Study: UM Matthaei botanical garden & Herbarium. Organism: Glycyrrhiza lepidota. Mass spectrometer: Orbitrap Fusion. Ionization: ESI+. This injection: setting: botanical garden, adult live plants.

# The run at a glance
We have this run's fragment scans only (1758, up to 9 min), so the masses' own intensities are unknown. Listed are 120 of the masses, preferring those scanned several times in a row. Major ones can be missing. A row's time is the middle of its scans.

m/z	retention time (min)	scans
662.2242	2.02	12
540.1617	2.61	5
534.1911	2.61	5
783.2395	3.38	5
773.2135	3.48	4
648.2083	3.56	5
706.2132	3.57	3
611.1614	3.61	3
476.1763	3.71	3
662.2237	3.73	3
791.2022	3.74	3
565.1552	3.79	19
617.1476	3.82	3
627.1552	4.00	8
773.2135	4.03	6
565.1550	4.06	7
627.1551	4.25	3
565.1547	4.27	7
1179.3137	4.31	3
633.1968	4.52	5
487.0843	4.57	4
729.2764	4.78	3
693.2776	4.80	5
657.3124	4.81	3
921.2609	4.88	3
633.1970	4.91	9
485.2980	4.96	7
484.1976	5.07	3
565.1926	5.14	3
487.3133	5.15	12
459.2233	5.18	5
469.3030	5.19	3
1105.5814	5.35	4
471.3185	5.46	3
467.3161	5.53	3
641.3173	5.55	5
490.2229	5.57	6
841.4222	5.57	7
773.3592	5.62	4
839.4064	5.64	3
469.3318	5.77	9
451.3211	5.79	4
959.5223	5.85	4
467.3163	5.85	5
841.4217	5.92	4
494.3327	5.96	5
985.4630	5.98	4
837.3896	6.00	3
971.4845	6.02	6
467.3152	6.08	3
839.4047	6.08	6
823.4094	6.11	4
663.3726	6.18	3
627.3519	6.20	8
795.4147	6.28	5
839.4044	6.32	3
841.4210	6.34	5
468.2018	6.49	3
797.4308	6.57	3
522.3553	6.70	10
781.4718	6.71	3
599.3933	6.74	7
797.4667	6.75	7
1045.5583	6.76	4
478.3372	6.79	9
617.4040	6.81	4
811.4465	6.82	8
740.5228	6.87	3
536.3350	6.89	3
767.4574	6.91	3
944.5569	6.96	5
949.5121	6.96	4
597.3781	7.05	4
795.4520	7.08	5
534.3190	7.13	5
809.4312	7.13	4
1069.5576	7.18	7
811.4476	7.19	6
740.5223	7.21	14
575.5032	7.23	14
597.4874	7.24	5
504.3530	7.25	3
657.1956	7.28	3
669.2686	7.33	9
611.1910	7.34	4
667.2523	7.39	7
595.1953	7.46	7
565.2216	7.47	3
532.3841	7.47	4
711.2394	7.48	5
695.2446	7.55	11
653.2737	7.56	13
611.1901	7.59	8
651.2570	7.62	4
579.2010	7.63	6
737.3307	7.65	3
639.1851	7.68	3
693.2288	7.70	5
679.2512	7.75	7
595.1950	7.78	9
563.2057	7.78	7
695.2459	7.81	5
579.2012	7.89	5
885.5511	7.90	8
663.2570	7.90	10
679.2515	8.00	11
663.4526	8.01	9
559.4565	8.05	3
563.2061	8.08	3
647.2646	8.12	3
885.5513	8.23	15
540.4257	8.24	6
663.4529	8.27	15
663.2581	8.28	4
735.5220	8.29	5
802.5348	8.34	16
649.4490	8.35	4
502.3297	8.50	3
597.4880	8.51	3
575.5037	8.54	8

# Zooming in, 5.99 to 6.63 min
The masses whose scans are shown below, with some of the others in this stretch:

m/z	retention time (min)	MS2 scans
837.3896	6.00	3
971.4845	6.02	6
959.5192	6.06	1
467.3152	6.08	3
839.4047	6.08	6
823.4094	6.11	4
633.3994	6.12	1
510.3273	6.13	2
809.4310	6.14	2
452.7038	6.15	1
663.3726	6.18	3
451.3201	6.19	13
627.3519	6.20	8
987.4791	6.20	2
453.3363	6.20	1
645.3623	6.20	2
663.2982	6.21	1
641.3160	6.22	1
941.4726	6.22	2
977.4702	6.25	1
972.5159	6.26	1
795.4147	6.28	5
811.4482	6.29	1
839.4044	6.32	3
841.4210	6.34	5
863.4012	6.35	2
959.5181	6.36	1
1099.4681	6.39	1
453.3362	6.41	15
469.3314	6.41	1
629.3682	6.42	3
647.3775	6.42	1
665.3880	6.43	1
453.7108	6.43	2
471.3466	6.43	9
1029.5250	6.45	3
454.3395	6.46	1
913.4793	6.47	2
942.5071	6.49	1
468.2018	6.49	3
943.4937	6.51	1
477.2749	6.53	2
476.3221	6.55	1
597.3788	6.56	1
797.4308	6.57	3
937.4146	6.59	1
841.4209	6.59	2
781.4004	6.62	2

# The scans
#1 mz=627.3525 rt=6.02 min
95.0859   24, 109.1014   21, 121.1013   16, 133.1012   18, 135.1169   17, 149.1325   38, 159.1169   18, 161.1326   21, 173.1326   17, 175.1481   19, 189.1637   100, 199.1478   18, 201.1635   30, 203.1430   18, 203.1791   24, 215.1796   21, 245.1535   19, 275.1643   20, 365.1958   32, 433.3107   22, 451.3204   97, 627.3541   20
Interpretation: Composition C36H51O9+; not identified further.
Peak assignments: 95.0859 C7H11+ | 109.1014 C8H13+ | 121.1013 C9H13+ | 133.1012 C10H13+ | 135.1169 C10H15+ | 149.1325 C11H17+ | 159.1169 C12H15+ | 161.1326 C12H17+ | 173.1326 C13H17+ | 175.1481 C13H19+ | 189.1637 C14H21+ | 199.1478 C15H19+ | 201.1635 C15H21+ | 203.1430 C14H19O+ | 203.1791 C15H23+ | 215.1796 C16H23+ | 245.1535 C16H21O2+ | 275.1643 C17H23O3+ | 365.1958 C20H29O6+ | 433.3107 C30H41O2+ | 451.3204 C30H43O3+ | 627.3541 C36H51O9+ precursor

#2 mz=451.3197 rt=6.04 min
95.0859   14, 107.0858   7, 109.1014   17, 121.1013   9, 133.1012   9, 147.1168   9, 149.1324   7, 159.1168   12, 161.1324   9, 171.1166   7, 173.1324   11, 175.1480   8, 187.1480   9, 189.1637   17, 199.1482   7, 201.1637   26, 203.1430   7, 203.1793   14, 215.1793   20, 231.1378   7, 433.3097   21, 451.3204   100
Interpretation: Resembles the [M+H]+ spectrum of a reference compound (CC(=CCCC(C)C1CCC2(C)C3=CCC4C(C)(C)C(=O)CCC4(C)C3CCC12C)C(=O)O, m/z 455.3520); the precursor differs by -H4. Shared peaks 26, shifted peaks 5. So [M+H]+ of C30H42O3. The scaffold is a hypothesis.
Peak assignments: 95.0859 C7H11+ | 107.0858 C8H11+ | 109.1014 C8H13+ | 121.1013 C9H13+ | 133.1012 C10H13+ | 147.1168 C11H15+ | 149.1324 C11H17+ | 159.1168 C12H15+ | 161.1324 C12H17+ | 171.1166 C13H15+ | 173.1324 C13H17+ | 175.1480 C13H19+ | 187.1480 C14H19+ | 189.1637 C14H21+ | 199.1482 C15H19+ | 201.1637 C15H21+ | 203.1430 C14H19O+ | 203.1793 C15H23+ | 215.1793 C16H23+ | 231.1378 C15H19O2+ | 433.3097 C30H41O2+ (H2O lost) | 451.3204 C30H43O3+ precursor

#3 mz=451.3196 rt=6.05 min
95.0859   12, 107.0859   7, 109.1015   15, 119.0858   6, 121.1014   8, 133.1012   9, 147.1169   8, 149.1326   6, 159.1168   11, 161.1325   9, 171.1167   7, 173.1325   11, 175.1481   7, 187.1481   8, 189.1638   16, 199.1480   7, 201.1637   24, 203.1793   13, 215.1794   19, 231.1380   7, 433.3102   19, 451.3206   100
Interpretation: Level 3: related to the [M+H]+ ion of a known compound, CC(=CCCC(C)C1CCC2(C)C3=CCC4C(C)(C)C(=O)CCC4(C)C3CCC12C)C(=O)O, with -H4 (-4.0313 Da). 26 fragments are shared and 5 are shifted. That gives C30H42O3 ([M+H]+). The formula is firmer than the structure.
Peak assignments: 95.0859 C7H11+ | 107.0859 C8H11+ | 109.1015 C8H13+ | 119.0858 C9H11+ | 121.1014 C9H13+ | 133.1012 C10H13+ | 147.1169 C11H15+ | 149.1326 C11H17+ | 159.1168 C12H15+ | 161.1325 C12H17+ | 171.1167 C13H15+ | 173.1325 C13H17+ | 175.1481 C13H19+ | 187.1481 C14H19+ | 189.1638 C14H21+ | 199.1480 C15H19+ | 201.1637 C15H21+ | 203.1793 C15H23+ | 215.1794 C16H23+ | 231.1380 C15H19O2+ | 433.3102 C30H41O2+ (H2O lost) | 451.3206 C30H43O3+ precursor

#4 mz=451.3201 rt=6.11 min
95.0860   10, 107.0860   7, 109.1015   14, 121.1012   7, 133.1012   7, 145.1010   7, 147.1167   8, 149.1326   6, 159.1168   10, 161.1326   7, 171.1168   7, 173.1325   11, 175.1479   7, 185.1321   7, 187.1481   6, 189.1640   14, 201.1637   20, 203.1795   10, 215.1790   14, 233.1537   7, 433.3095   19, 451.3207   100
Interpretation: Level 3: related to the [M+H]+ ion of Betulonic acid, C=C(C)C1CCC2(C(=O)O)CCC3(C)C(CCC4C5(C)CCC(=O)C(C)(C)C5CCC43C)C12, with -H4 (-4.0313 Da). (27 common, 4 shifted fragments) So [M+H]+ of C30H42O3. The link is tentative.
Peak assignments: 95.0860 C7H11+ | 107.0860 C8H11+ | 109.1015 C8H13+ | 121.1012 C9H13+ | 133.1012 C10H13+ | 145.1010 C11H13+ | 147.1167 C11H15+ | 149.1326 C11H17+ | 159.1168 C12H15+ | 161.1326 C12H17+ | 171.1168 C13H15+ | 173.1325 C13H17+ | 175.1479 C13H19+ | 185.1321 C14H17+ | 187.1481 C14H19+ | 189.1640 C14H21+ | 201.1637 C15H21+ | 203.1795 C15H23+ | 215.1790 C16H23+ | 233.1537 C15H21O2+ | 433.3095 C30H41O2+ (H2O lost) | 451.3207 C30H43O3+ precursor

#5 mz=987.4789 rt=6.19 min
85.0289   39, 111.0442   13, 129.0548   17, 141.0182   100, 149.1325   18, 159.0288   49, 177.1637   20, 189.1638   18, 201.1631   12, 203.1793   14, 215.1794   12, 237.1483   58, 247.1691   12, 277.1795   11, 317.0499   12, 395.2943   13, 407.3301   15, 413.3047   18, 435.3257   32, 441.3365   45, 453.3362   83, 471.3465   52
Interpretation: Tentatively CC1OC(OC2C(OC3C(OC4CCC5(C)C(CCC6(C)C5CC=C5C7CC(C)(C(=O)O)C(O)CC7(C)CCC56C)C4(C)CO)OC(C(=O)O)C(O)C3O)OC(C(=O)O)C(O)C2O)C(O)C(O)C1O or a related isomer (C48H74O21, [M+H]+). Class: Prenol lipids.
Peak assignments: 85.0289 C4H5O2+ | 111.0442 C6H7O2+ | 129.0548 C6H9O3+ | 141.0182 C6H5O4+ | 149.1325 C11H17+ | 159.0288 C6H7O5+ | 177.1637 C13H21+ | 189.1638 C14H21+ | 201.1631 C15H21+ | 203.1793 C15H23+ | 215.1794 C16H23+ | 237.1483 C14H21O3+ | 247.1691 C16H23O2+ | 277.1795 C17H25O3+ | 317.0499 C12H13O10+ | 395.2943 C27H39O2+ | 407.3301 C29H43O+ | 413.3047 C27H41O3+ | 435.3257 C30H43O2+ | 441.3365 C29H45O3+ | 453.3362 C30H45O3+ | 471.3465 C30H47O4+

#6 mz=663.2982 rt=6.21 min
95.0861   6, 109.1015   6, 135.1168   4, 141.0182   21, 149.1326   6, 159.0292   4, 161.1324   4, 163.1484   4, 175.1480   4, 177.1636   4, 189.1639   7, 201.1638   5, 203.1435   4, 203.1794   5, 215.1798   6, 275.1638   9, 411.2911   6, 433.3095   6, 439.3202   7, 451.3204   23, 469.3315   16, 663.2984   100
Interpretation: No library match. Candidate ion formulas, none certain: C34H47O13+, score 0.12. Fragments with one fitting formula: 163.1484 C12H19+, 161.1324 C12H17+, 149.1326 C11H17+, 135.1168 C10H15+, 109.1015 C8H13+, 95.0861 C7H11+.

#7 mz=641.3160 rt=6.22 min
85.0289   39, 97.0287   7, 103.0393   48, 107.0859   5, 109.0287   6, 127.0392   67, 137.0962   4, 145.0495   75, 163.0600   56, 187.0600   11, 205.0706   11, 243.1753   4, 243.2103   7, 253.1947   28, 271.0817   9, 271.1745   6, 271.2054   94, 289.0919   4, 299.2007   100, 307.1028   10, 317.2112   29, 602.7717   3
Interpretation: C32H49O13+; most likely C32H48O13 as [M+H]+. No structure assigned.
Peak assignments: 85.0289 C4H5O2+ | 97.0287 C5H5O2+ | 103.0393 C4H7O3+ | 107.0859 C8H11+ | 109.0287 C6H5O2+ | 127.0392 C6H7O3+ | 137.0962 C9H13O+ | 145.0495 C6H9O4+ | 163.0600 C6H11O5+ | 187.0600 C8H11O5+ | 205.0706 C8H13O6+ | 243.2103 C18H27+ | 253.1947 C19H25+ | 271.0817 C12H15O7+ | 271.2054 C19H27O+ | 299.2007 C20H27O2+ | 307.1028 C12H19O9+ | 317.2112 C20H29O3+

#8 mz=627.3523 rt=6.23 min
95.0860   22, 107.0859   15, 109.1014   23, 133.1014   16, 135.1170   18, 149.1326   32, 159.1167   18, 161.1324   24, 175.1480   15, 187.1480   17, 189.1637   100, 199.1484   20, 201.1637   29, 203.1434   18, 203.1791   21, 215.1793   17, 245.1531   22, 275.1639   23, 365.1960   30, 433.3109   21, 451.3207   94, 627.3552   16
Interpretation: Composition C36H51O9+; not identified further.
Peak assignments: 95.0860 C7H11+ | 107.0859 C8H11+ | 109.1014 C8H13+ | 133.1014 C10H13+ | 135.1170 C10H15+ | 149.1326 C11H17+ | 159.1167 C12H15+ | 161.1324 C12H17+ | 175.1480 C13H19+ | 187.1480 C14H19+ | 189.1637 C14H21+ | 199.1484 C15H19+ | 201.1637 C15H21+ | 203.1434 C14H19O+ | 203.1791 C15H23+ | 215.1793 C16H23+ | 245.1531 C16H21O2+ | 275.1639 C17H23O3+ | 365.1960 C20H29O6+ | 433.3109 C30H41O2+ | 451.3207 C30H43O3+ | 627.3552 C36H51O9+ precursor

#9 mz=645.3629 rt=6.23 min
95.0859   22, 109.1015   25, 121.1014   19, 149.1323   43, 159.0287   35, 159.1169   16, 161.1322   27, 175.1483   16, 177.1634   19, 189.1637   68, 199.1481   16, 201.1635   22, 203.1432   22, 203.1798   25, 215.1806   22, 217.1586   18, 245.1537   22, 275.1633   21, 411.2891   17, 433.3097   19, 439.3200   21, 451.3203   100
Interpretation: Composition C36H53O10+; not identified further.
Peak assignments: 95.0859 C7H11+ | 109.1015 C8H13+ | 121.1014 C9H13+ | 149.1323 C11H17+ | 159.0287 C6H7O5+ | 159.1169 C12H15+ | 161.1322 C12H17+ | 175.1483 C13H19+ | 177.1634 C13H21+ | 189.1637 C14H21+ | 199.1481 C15H19+ | 201.1635 C15H21+ | 203.1432 C14H19O+ | 203.1798 C15H23+ | 215.1806 C16H23+ | 217.1586 C15H21O+ | 245.1537 C16H21O2+ | 275.1633 C17H23O3+ | 411.2891 C27H39O3+ | 433.3097 C30H41O2+ | 439.3200 C29H43O3+ | 451.3203 C30H43O3+

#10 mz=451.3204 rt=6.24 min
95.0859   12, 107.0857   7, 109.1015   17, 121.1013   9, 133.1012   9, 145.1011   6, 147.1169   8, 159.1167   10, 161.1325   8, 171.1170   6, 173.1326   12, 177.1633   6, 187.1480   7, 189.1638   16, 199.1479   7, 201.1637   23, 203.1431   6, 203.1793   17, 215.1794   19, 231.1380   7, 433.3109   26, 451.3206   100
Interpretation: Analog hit: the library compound | CC(=CCCC(C)C1CCC2(C)C3=CCC4C(C)(C)C(=O)CCC4(C)C3CCC12C)C(=O)O | [M+H]+ | delta -4.0313 | -H4. (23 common, 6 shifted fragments) Formula C30H42O3, [M+H]+. Treat the relationship as a lead only.
Peak assignments: 95.0859 C7H11+ | 107.0857 C8H11+ | 109.1015 C8H13+ | 121.1013 C9H13+ | 133.1012 C10H13+ | 145.1011 C11H13+ | 147.1169 C11H15+ | 159.1167 C12H15+ | 161.1325 C12H17+ | 171.1170 C13H15+ | 173.1326 C13H17+ | 187.1480 C14H19+ | 189.1638 C14H21+ | 199.1479 C15H19+ | 201.1637 C15H21+ | 203.1431 C14H19O+ | 203.1793 C15H23+ | 215.1794 C16H23+ | 231.1380 C15H19O2+ | 433.3109 C30H41O2+ (H2O lost) | 451.3206 C30H43O3+ precursor

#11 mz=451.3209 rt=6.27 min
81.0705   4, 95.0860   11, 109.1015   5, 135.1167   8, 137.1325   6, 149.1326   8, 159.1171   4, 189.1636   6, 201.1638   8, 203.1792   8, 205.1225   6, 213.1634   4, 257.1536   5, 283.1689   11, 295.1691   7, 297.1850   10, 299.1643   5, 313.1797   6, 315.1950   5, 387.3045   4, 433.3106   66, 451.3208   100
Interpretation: Composition C30H43O3+; not identified further. May be an in-source fragment.
Peak assignments: 81.0705 C6H9+ | 95.0860 C7H11+ | 109.1015 C8H13+ | 135.1167 C10H15+ | 137.1325 C10H17+ | 149.1326 C11H17+ | 159.1171 C12H15+ | 189.1636 C14H21+ | 201.1638 C15H21+ | 203.1792 C15H23+ | 205.1225 C13H17O2+ | 213.1634 C16H21+ | 257.1536 C17H21O2+ | 283.1689 C19H23O2+ | 295.1691 C20H23O2+ | 297.1850 C20H25O2+ | 299.1643 C19H23O3+ | 313.1797 C20H25O3+ | 315.1950 C20H27O3+ | 387.3045 C29H39+ (CH2O2 + H2O lost) | 433.3106 C30H41O2+ (H2O lost) | 451.3208 C30H43O3+ precursor

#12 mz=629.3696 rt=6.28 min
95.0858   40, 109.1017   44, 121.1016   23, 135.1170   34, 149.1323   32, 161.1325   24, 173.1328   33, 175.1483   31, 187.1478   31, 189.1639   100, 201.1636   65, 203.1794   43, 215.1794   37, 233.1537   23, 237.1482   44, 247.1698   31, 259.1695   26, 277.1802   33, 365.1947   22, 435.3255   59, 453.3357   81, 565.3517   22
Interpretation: Composition C36H53O9+; not identified further.
Peak assignments: 95.0858 C7H11+ | 109.1017 C8H13+ | 121.1016 C9H13+ | 135.1170 C10H15+ | 149.1323 C11H17+ | 161.1325 C12H17+ | 173.1328 C13H17+ | 175.1483 C13H19+ | 187.1478 C14H19+ | 189.1639 C14H21+ | 201.1636 C15H21+ | 203.1794 C15H23+ | 215.1794 C16H23+ | 233.1537 C15H21O2+ | 237.1482 C14H21O3+ | 247.1698 C16H23O2+ | 259.1695 C17H23O2+ | 277.1802 C17H25O3+ | 365.1947 C20H29O6+ | 435.3255 C30H43O2+ | 453.3357 C30H45O3+ | 565.3517 C35H49O6+ (CH2O2 + H2O lost)

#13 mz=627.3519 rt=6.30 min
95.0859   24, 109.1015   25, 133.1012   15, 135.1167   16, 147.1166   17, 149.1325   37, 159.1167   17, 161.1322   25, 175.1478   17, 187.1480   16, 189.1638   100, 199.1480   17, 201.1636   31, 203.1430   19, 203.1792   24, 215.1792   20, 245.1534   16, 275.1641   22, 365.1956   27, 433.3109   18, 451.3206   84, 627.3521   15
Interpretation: Composition C36H51O9+; not identified further.
Peak assignments: 95.0859 C7H11+ | 109.1015 C8H13+ | 133.1012 C10H13+ | 135.1167 C10H15+ | 147.1166 C11H15+ | 149.1325 C11H17+ | 159.1167 C12H15+ | 161.1322 C12H17+ | 175.1478 C13H19+ | 187.1480 C14H19+ | 189.1638 C14H21+ | 199.1480 C15H19+ | 201.1636 C15H21+ | 203.1430 C14H19O+ | 203.1792 C15H23+ | 215.1792 C16H23+ | 245.1534 C16H21O2+ | 275.1641 C17H23O3+ | 365.1956 C20H29O6+ | 433.3109 C30H41O2+ | 451.3206 C30H43O3+ | 627.3521 C36H51O9+ precursor

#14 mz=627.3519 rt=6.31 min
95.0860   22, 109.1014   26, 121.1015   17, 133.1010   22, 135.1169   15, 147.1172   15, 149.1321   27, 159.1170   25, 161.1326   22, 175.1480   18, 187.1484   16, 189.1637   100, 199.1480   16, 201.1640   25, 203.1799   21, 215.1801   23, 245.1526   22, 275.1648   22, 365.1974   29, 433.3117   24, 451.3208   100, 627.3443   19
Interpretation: Composition C36H51O9+; not identified further.
Peak assignments: 95.0860 C7H11+ | 109.1014 C8H13+ | 121.1015 C9H13+ | 133.1010 C10H13+ | 135.1169 C10H15+ | 147.1172 C11H15+ | 149.1321 C11H17+ | 159.1170 C12H15+ | 161.1326 C12H17+ | 175.1480 C13H19+ | 187.1484 C14H19+ | 189.1637 C14H21+ | 199.1480 C15H19+ | 201.1640 C15H21+ | 203.1799 C15H23+ | 215.1801 C16H23+ | 245.1526 C16H21O2+ | 275.1648 C17H23O3+ | 365.1974 C20H29O6+ | 433.3117 C30H41O2+ | 451.3208 C30H43O3+

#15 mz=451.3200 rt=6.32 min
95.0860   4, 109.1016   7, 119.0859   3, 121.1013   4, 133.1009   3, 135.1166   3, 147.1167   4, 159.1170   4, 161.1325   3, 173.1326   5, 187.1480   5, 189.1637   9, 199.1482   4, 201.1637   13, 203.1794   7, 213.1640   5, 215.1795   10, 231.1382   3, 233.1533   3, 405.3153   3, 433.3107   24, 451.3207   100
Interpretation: Level 3: related to the [M+H-H2O]+ ion of Maslinic acid, CC1(C)CCC2(C(=O)O)CCC3(C)C(=CCC4C5(C)CC(O)C(O)C(C)(C)C5CCC43C)C2C1, with -H4 (-4.0313 Da). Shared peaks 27, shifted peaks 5. That gives C30H43O3+. The formula is firmer than the structure.
Peak assignments: 95.0860 C7H11+ | 109.1016 C8H13+ | 119.0859 C9H11+ | 121.1013 C9H13+ | 133.1009 C10H13+ | 135.1166 C10H15+ | 147.1167 C11H15+ | 159.1170 C12H15+ | 161.1325 C12H17+ | 173.1326 C13H17+ | 187.1480 C14H19+ | 189.1637 C14H21+ | 199.1482 C15H19+ | 201.1637 C15H21+ | 203.1794 C15H23+ | 213.1640 C16H21+ | 215.1795 C16H23+ | 405.3153 C29H41O+ (CH2O2 lost) | 433.3107 C30H41O2+ (H2O lost) | 451.3207 C30H43O3+ precursor

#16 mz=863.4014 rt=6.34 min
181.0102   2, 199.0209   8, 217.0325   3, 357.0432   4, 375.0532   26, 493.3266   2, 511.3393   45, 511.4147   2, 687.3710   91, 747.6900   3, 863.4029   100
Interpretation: C42H64NaO17+; most likely C42H64O17 as [M+Na]+. No structure assigned.
Peak assignments: 199.0209 C6H8NaO6+ | 375.0532 C12H16NaO12+ | 687.3710 C36H56NaO11+ | 863.4029 C42H64NaO17+ precursor

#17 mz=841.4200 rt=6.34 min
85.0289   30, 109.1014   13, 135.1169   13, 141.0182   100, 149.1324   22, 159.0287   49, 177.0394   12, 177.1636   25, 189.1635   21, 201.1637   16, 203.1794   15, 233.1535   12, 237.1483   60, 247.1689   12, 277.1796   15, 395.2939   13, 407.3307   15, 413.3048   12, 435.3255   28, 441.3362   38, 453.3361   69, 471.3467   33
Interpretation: Comes out with scan 16, and the two masses fit one molecule, C42H64O17, as [M+Na]+ there and [M+H]+ here. Tentatively CC12CCC3(C)C(=CCC4C5(C)CCC(OC6OC(C(=O)O)C(O)C(O)C6OC6OC(C(=O)O)C(O)C(O)C6O)C(C)(CO)C5CCC43C)C1CC(C)(C(=O)O)C(O)C2 or a related isomer (C42H64O17, [M+H]+).
Peak assignments: 85.0289 C4H5O2+ | 109.1014 C8H13+ | 135.1169 C10H15+ | 141.0182 C6H5O4+ | 149.1324 C11H17+ | 159.0287 C6H7O5+ | 177.0394 C6H9O6+ | 177.1636 C13H21+ | 189.1635 C14H21+ | 201.1637 C15H21+ | 203.1794 C15H23+ | 233.1535 C15H21O2+ | 237.1483 C14H21O3+ | 247.1689 C16H23O2+ | 277.1796 C17H25O3+ | 395.2939 C27H39O2+ | 407.3307 C29H43O+ | 413.3048 C27H41O3+ | 435.3255 C30H43O2+ | 441.3362 C29H45O3+ | 453.3361 C30H45O3+ | 471.3467 C30H47O4+

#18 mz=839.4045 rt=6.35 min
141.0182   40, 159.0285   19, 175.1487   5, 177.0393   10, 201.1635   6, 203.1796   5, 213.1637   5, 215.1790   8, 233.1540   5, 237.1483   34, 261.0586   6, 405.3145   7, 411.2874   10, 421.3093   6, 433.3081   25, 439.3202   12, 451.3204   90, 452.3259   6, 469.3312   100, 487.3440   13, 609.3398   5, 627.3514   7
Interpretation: C42H63O17+; most likely C42H62O17 as [M+H]+. No structure assigned. Class: Prenol lipids.
Structure candidates for C42H62O17 [M+H]+, most likely first: CC1(C(=O)O)CC(=O)C2(C)CCC3(C)C(=CCC4C5(C)CCC(OC6OC(C(=O)O)C(O)C(O)C6OC6OC(C(=O)O)C(O)C(O)C6O)C(C)(CO)C5CCC43C)C2C1: 0.33 | not listed: 0.67
Peak assignments: 141.0182 C6H5O4+ | 159.0285 C6H7O5+ | 175.1487 C13H19+ | 177.0393 C6H9O6+ | 201.1635 C15H21+ | 203.1796 C15H23+ | 213.1637 C16H21+ | 215.1790 C16H23+ | 233.1540 C15H21O2+ | 237.1483 C14H21O3+ | 405.3145 C29H41O+ | 411.2874 C27H39O3+ | 421.3093 C29H41O2+ | 433.3081 C30H41O2+ | 439.3202 C29H43O3+ | 451.3204 C30H43O3+ | 469.3312 C30H45O4+ | 487.3440 C30H47O5+ | 609.3398 C36H49O8+ | 627.3514 C36H51O9+

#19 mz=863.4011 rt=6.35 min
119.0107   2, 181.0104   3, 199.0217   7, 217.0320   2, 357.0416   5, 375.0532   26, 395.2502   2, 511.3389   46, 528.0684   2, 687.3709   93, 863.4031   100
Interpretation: Comes out with scan 17, and the two masses fit one molecule, C42H64O17, as [M+H]+ there and [M+Na]+ here. That would make the ion C42H64NaO17+.
Peak assignments: 199.0217 C6H8NaO6+ | 375.0532 C12H16NaO12+ | 687.3709 C36H56NaO11+ | 863.4031 C42H64NaO17+ precursor

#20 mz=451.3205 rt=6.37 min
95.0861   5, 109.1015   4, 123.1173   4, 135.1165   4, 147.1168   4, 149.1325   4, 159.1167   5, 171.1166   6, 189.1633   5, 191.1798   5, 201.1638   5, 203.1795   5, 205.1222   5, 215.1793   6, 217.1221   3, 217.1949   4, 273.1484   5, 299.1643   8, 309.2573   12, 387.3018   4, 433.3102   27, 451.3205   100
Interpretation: Composition C30H43O3+; not identified further.
Peak assignments: 95.0861 C7H11+ | 109.1015 C8H13+ | 123.1173 C9H15+ | 135.1165 C10H15+ | 147.1168 C11H15+ | 149.1325 C11H17+ | 159.1167 C12H15+ | 171.1166 C13H15+ | 189.1633 C14H21+ | 191.1798 C14H23+ | 201.1638 C15H21+ | 203.1795 C15H23+ | 205.1222 C13H17O2+ | 215.1793 C16H23+ | 217.1221 C14H17O2+ | 217.1949 C16H25+ | 273.1484 C17H21O3+ | 299.1643 C19H23O3+ | 309.2573 C23H33+ | 433.3102 C30H41O2+ (H2O lost) | 451.3205 C30H43O3+ precursor

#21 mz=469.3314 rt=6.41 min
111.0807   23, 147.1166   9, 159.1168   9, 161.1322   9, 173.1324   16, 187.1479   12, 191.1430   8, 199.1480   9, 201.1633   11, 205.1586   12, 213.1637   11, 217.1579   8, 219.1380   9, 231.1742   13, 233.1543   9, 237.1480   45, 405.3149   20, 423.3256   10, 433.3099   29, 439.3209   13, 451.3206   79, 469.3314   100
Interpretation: Composition C30H45O4+; not identified further.
Peak assignments: 111.0807 C7H11O+ | 147.1166 C11H15+ | 159.1168 C12H15+ | 161.1322 C12H17+ | 173.1324 C13H17+ | 187.1479 C14H19+ | 191.1430 C13H19O+ | 199.1480 C15H19+ | 201.1633 C15H21+ | 205.1586 C14H21O+ | 213.1637 C16H21+ | 217.1579 C15H21O+ | 219.1380 C14H19O2+ | 231.1742 C16H23O+ | 233.1543 C15H21O2+ | 237.1480 C14H21O3+ | 405.3149 C29H41O+ (CH2O2 + H2O lost) | 423.3256 C29H43O2+ (CH2O2 lost) | 433.3099 C30H41O2+ (2 H2O lost) | 439.3209 C29H43O3+ (CH2O lost) | 451.3206 C30H43O3+ (H2O lost) | 469.3314 C30H45O4+ precursor

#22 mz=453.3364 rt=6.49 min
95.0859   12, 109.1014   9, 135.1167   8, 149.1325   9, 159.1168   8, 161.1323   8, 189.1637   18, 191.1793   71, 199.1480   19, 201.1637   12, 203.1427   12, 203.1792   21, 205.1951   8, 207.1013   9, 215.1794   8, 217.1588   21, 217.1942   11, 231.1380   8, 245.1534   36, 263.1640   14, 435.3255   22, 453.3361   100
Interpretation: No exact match. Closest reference: Ursolic acid, CC1CCC2(C(=O)O)CCC3(C)C(=CCC4C5(C)CCC(O)C(C)(C)C5CCC43C)C2C1C ([M+H-H2O]+ 439.3571), shifted by +13.9793 (+O -H2). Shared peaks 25, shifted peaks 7. That gives C30H45O3+. The scaffold is a hypothesis.
Peak assignments: 95.0859 C7H11+ | 109.1014 C8H13+ | 135.1167 C10H15+ | 149.1325 C11H17+ | 161.1323 C12H17+ | 189.1637 C14H21+ | 191.1793 C14H23+ | 201.1637 C15H21+ | 203.1427 C14H19O+ | 203.1792 C15H23+ | 205.1951 C15H25+ | 207.1013 C12H15O3+ | 215.1794 C16H23+ | 217.1588 C15H21O+ | 217.1942 C16H25+ | 245.1534 C16H21O2+ | 263.1640 C16H23O3+ | 435.3255 C30H43O2+ (H2O lost) | 453.3361 C30H45O3+ precursor

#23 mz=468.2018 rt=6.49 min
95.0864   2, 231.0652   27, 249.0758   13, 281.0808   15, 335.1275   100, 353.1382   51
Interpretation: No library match. Candidate ion formulas, none certain: C26H30NO7+, score 0.57. If right, neutral C26H29NO7, [M+H]+. If C26H30NO7+: assigned ions: 353.1382 C21H21O5+, 335.1275 C21H19O4+, 281.0808 C17H13O4+, 249.0758 C13H13O5+, 231.0652 C13H11O4+.

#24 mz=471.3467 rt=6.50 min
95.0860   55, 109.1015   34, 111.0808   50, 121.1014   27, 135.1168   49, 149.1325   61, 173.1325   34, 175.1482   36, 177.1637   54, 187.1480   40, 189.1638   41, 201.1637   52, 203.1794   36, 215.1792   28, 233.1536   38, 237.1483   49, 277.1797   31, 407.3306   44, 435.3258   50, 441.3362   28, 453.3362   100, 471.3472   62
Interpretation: Composition C30H47O4+; not identified further.
Peak assignments: 95.0860 C7H11+ | 109.1015 C8H13+ | 111.0808 C7H11O+ | 121.1014 C9H13+ | 135.1168 C10H15+ | 149.1325 C11H17+ | 173.1325 C13H17+ | 175.1482 C13H19+ | 177.1637 C13H21+ | 187.1480 C14H19+ | 189.1638 C14H21+ | 201.1637 C15H21+ | 203.1794 C15H23+ | 215.1792 C16H23+ | 233.1536 C15H21O2+ | 237.1483 C14H21O3+ | 277.1797 C17H25O3+ | 407.3306 C29H43O+ (CH2O2 + H2O lost) | 435.3258 C30H43O2+ (2 H2O lost) | 441.3362 C29H45O3+ (CH2O lost) | 453.3362 C30H45O3+ (H2O lost) | 471.3472 C30H47O4+ precursor

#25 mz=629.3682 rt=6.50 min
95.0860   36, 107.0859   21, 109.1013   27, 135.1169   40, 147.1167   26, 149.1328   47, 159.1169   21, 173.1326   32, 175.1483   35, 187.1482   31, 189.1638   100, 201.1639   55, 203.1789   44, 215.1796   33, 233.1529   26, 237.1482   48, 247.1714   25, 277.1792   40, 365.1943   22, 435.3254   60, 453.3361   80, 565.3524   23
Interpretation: Composition C36H53O9+; not identified further.
Peak assignments: 95.0860 C7H11+ | 107.0859 C8H11+ | 109.1013 C8H13+ | 135.1169 C10H15+ | 147.1167 C11H15+ | 149.1328 C11H17+ | 159.1169 C12H15+ | 173.1326 C13H17+ | 175.1483 C13H19+ | 187.1482 C14H19+ | 189.1638 C14H21+ | 201.1639 C15H21+ | 203.1789 C15H23+ | 215.1796 C16H23+ | 233.1529 C15H21O2+ | 237.1482 C14H21O3+ | 277.1792 C17H25O3+ | 365.1943 C20H29O6+ | 435.3254 C30H43O2+ | 453.3361 C30H45O3+ | 565.3524 C35H49O6+ (CH2O2 + H2O lost)

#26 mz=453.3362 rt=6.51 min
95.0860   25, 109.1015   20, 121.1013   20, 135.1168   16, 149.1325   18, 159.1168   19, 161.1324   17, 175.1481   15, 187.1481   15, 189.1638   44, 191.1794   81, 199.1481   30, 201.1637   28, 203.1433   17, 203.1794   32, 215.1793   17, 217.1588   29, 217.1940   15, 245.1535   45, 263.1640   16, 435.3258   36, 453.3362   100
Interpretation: Level 3: related to the [M+H-H2O]+ ion of Oleanolic acid, CC1(C)CCC2(C(=O)O)CCC3(C)C(=CCC4C5(C)CCC(O)C(C)(C)C5CCC43C)C2C1, with +O -H2 (+13.9793 Da). (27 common, 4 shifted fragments) Ion formula C30H45O3+. The link is tentative.
Peak assignments: 95.0860 C7H11+ | 109.1015 C8H13+ | 121.1013 C9H13+ | 135.1168 C10H15+ | 149.1325 C11H17+ | 159.1168 C12H15+ | 161.1324 C12H17+ | 175.1481 C13H19+ | 187.1481 C14H19+ | 189.1638 C14H21+ | 191.1794 C14H23+ | 201.1637 C15H21+ | 203.1433 C14H19O+ | 203.1794 C15H23+ | 215.1793 C16H23+ | 217.1588 C15H21O+ | 217.1940 C16H25+ | 245.1535 C16H21O2+ | 263.1640 C16H23O3+ | 453.3362 C30H45O3+ precursor

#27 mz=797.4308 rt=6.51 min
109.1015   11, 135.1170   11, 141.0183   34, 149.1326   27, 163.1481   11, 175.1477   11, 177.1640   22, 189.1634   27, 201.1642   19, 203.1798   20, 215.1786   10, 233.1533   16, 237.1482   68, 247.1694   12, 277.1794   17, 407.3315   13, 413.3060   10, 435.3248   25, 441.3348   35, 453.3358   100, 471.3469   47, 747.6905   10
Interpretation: C41H65O15+; most likely C41H64O15 as [M+H]+. No structure assigned.
Peak assignments: 109.1015 C8H13+ | 135.1170 C10H15+ | 141.0183 C6H5O4+ | 149.1326 C11H17+ | 163.1481 C12H19+ | 175.1477 C13H19+ | 177.1640 C13H21+ | 189.1634 C14H21+ | 201.1642 C15H21+ | 203.1798 C15H23+ | 215.1786 C16H23+ | 233.1533 C15H21O2+ | 237.1482 C14H21O3+ | 247.1694 C16H23O2+ | 277.1794 C17H25O3+ | 407.3315 C29H43O+ | 413.3060 C27H41O3+ | 435.3248 C30H43O2+ | 441.3348 C29H45O3+ | 453.3358 C30H45O3+ | 471.3469 C30H47O4+

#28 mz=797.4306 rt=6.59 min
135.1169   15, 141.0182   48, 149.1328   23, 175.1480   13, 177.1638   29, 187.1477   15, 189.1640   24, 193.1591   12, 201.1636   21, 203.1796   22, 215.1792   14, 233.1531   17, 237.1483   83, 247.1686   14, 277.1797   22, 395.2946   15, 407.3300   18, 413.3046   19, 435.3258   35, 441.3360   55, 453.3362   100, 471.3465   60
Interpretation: C41H65O15+; most likely C41H64O15 as [M+H]+. No structure assigned.
Peak assignments: 135.1169 C10H15+ | 141.0182 C6H5O4+ | 149.1328 C11H17+ | 175.1480 C13H19+ | 177.1638 C13H21+ | 187.1477 C14H19+ | 189.1640 C14H21+ | 193.1591 C13H21O+ | 201.1636 C15H21+ | 203.1796 C15H23+ | 215.1792 C16H23+ | 233.1531 C15H21O2+ | 237.1483 C14H21O3+ | 247.1686 C16H23O2+ | 277.1797 C17H25O3+ | 395.2946 C27H39O2+ | 407.3300 C29H43O+ | 413.3046 C27H41O3+ | 435.3258 C30H43O2+ | 441.3360 C29H45O3+ | 453.3362 C30H45O3+ | 471.3465 C30H47O4+

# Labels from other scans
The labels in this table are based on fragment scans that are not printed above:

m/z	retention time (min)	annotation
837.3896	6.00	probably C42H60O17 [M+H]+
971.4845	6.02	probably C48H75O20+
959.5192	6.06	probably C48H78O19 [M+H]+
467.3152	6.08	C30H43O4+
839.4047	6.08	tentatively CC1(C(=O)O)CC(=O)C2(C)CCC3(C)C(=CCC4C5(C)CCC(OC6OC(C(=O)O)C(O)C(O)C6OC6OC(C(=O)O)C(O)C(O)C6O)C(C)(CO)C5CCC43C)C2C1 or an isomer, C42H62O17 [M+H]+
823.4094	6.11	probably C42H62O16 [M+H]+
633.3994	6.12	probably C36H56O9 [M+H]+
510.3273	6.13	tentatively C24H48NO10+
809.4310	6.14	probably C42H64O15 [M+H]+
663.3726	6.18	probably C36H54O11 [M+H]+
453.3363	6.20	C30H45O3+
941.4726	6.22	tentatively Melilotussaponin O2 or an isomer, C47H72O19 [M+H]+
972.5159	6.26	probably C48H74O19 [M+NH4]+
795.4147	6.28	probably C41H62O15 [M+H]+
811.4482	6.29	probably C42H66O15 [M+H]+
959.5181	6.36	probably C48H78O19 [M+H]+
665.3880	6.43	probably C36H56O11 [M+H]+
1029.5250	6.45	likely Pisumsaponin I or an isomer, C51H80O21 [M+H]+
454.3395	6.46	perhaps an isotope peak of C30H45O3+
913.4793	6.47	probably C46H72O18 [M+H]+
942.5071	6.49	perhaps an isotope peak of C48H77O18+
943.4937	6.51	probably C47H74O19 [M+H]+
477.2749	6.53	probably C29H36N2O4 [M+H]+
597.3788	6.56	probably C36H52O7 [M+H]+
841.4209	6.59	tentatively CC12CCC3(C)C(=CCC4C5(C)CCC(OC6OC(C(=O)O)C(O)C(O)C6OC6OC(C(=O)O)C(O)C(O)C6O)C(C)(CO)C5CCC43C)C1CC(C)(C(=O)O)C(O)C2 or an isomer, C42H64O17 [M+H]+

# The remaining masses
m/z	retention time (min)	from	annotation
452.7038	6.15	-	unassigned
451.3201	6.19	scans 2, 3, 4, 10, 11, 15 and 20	probably C30H42O3 [M+H]+
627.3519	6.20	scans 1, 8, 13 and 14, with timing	probably [M+H-2H2O]+ of the molecule that gives 663.3726 (C36H54O11)
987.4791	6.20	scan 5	tentatively CC1OC(OC2C(OC3C(OC4CCC5(C)C(CCC6(C)C5CC=C5C7CC(C)(C(=O)O)C(O)CC7(C)CCC56C)C4(C)CO)OC(C(=O)O)C(O)C3O)OC(C(=O)O)C(O)C2O)C(O)C(O)C1O or an isomer, C48H74O21 [M+H]+
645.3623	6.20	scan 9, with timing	probably [M+H-H2O]+ of the molecule that gives 663.3726 (C36H54O11)
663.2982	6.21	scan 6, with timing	probably [M+Na]+ of the molecule that gives 641.3160 (C32H48O13)
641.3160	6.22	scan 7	probably C32H48O13 [M+H]+
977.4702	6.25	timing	probably [M+Na]+ of the molecule that gives 972.5159 (C48H74O19)
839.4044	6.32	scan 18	probably C42H62O17 [M+H]+
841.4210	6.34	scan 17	tentatively CC12CCC3(C)C(=CCC4C5(C)CCC(OC6OC(C(=O)O)C(O)C(O)C6OC6OC(C(=O)O)C(O)C(O)C6O)C(C)(CO)C5CCC43C)C1CC(C)(C(=O)O)C(O)C2 or an isomer, C42H64O17 [M+H]+
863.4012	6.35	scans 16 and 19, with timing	probably [M+Na]+ of the molecule that gives 841.4210 (C42H64O17)
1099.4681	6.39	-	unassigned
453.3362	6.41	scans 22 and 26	C30H45O3+
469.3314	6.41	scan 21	C30H45O4+
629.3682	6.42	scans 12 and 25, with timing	probably [M+H-2H2O]+ of the molecule that gives 665.3880 (C36H56O11)
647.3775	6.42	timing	probably [M+H-H2O]+ of the molecule that gives 665.3880 (C36H56O11)
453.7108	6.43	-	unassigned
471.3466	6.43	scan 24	C30H47O4+
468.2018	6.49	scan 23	unassigned
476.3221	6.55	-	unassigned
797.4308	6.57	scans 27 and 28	probably C41H64O15 [M+H]+
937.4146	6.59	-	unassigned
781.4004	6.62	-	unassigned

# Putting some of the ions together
- At 6.18 min, 3 masses probably come from one molecule, C36H54O11: 663.3726 [M+H]+, 645.3623 [M+H-H2O]+ and 627.3519 [M+H-2H2O]+.
- At 6.22 min, 2 masses probably come from one molecule, C32H48O13: 641.3160 [M+H]+ and 663.2982 [M+Na]+.
- At 6.26 min, 2 masses probably come from one molecule, C48H74O19: 972.5159 [M+NH4]+ and 977.4702 [M+Na]+.
- At 6.34 min, 2 masses probably come from one molecule, tentatively CC12CCC3(C)C(=CCC4C5(C)CCC(OC6OC(C(=O)O)C(O)C(O)C6OC6OC(C(=O)O)C(O)C(O)C6O)C(C)(CO)C5CCC43C)C1CC(C)(C(=O)O)C(O)C2 or an isomer (C42H64O17): 841.4210 [M+H]+ and 863.4012 [M+Na]+.
- At 6.43 min, 3 masses probably come from one molecule, C36H56O11: 665.3880 [M+H]+, 647.3775 [M+H-H2O]+ and 629.3682 [M+H-2H2O]+.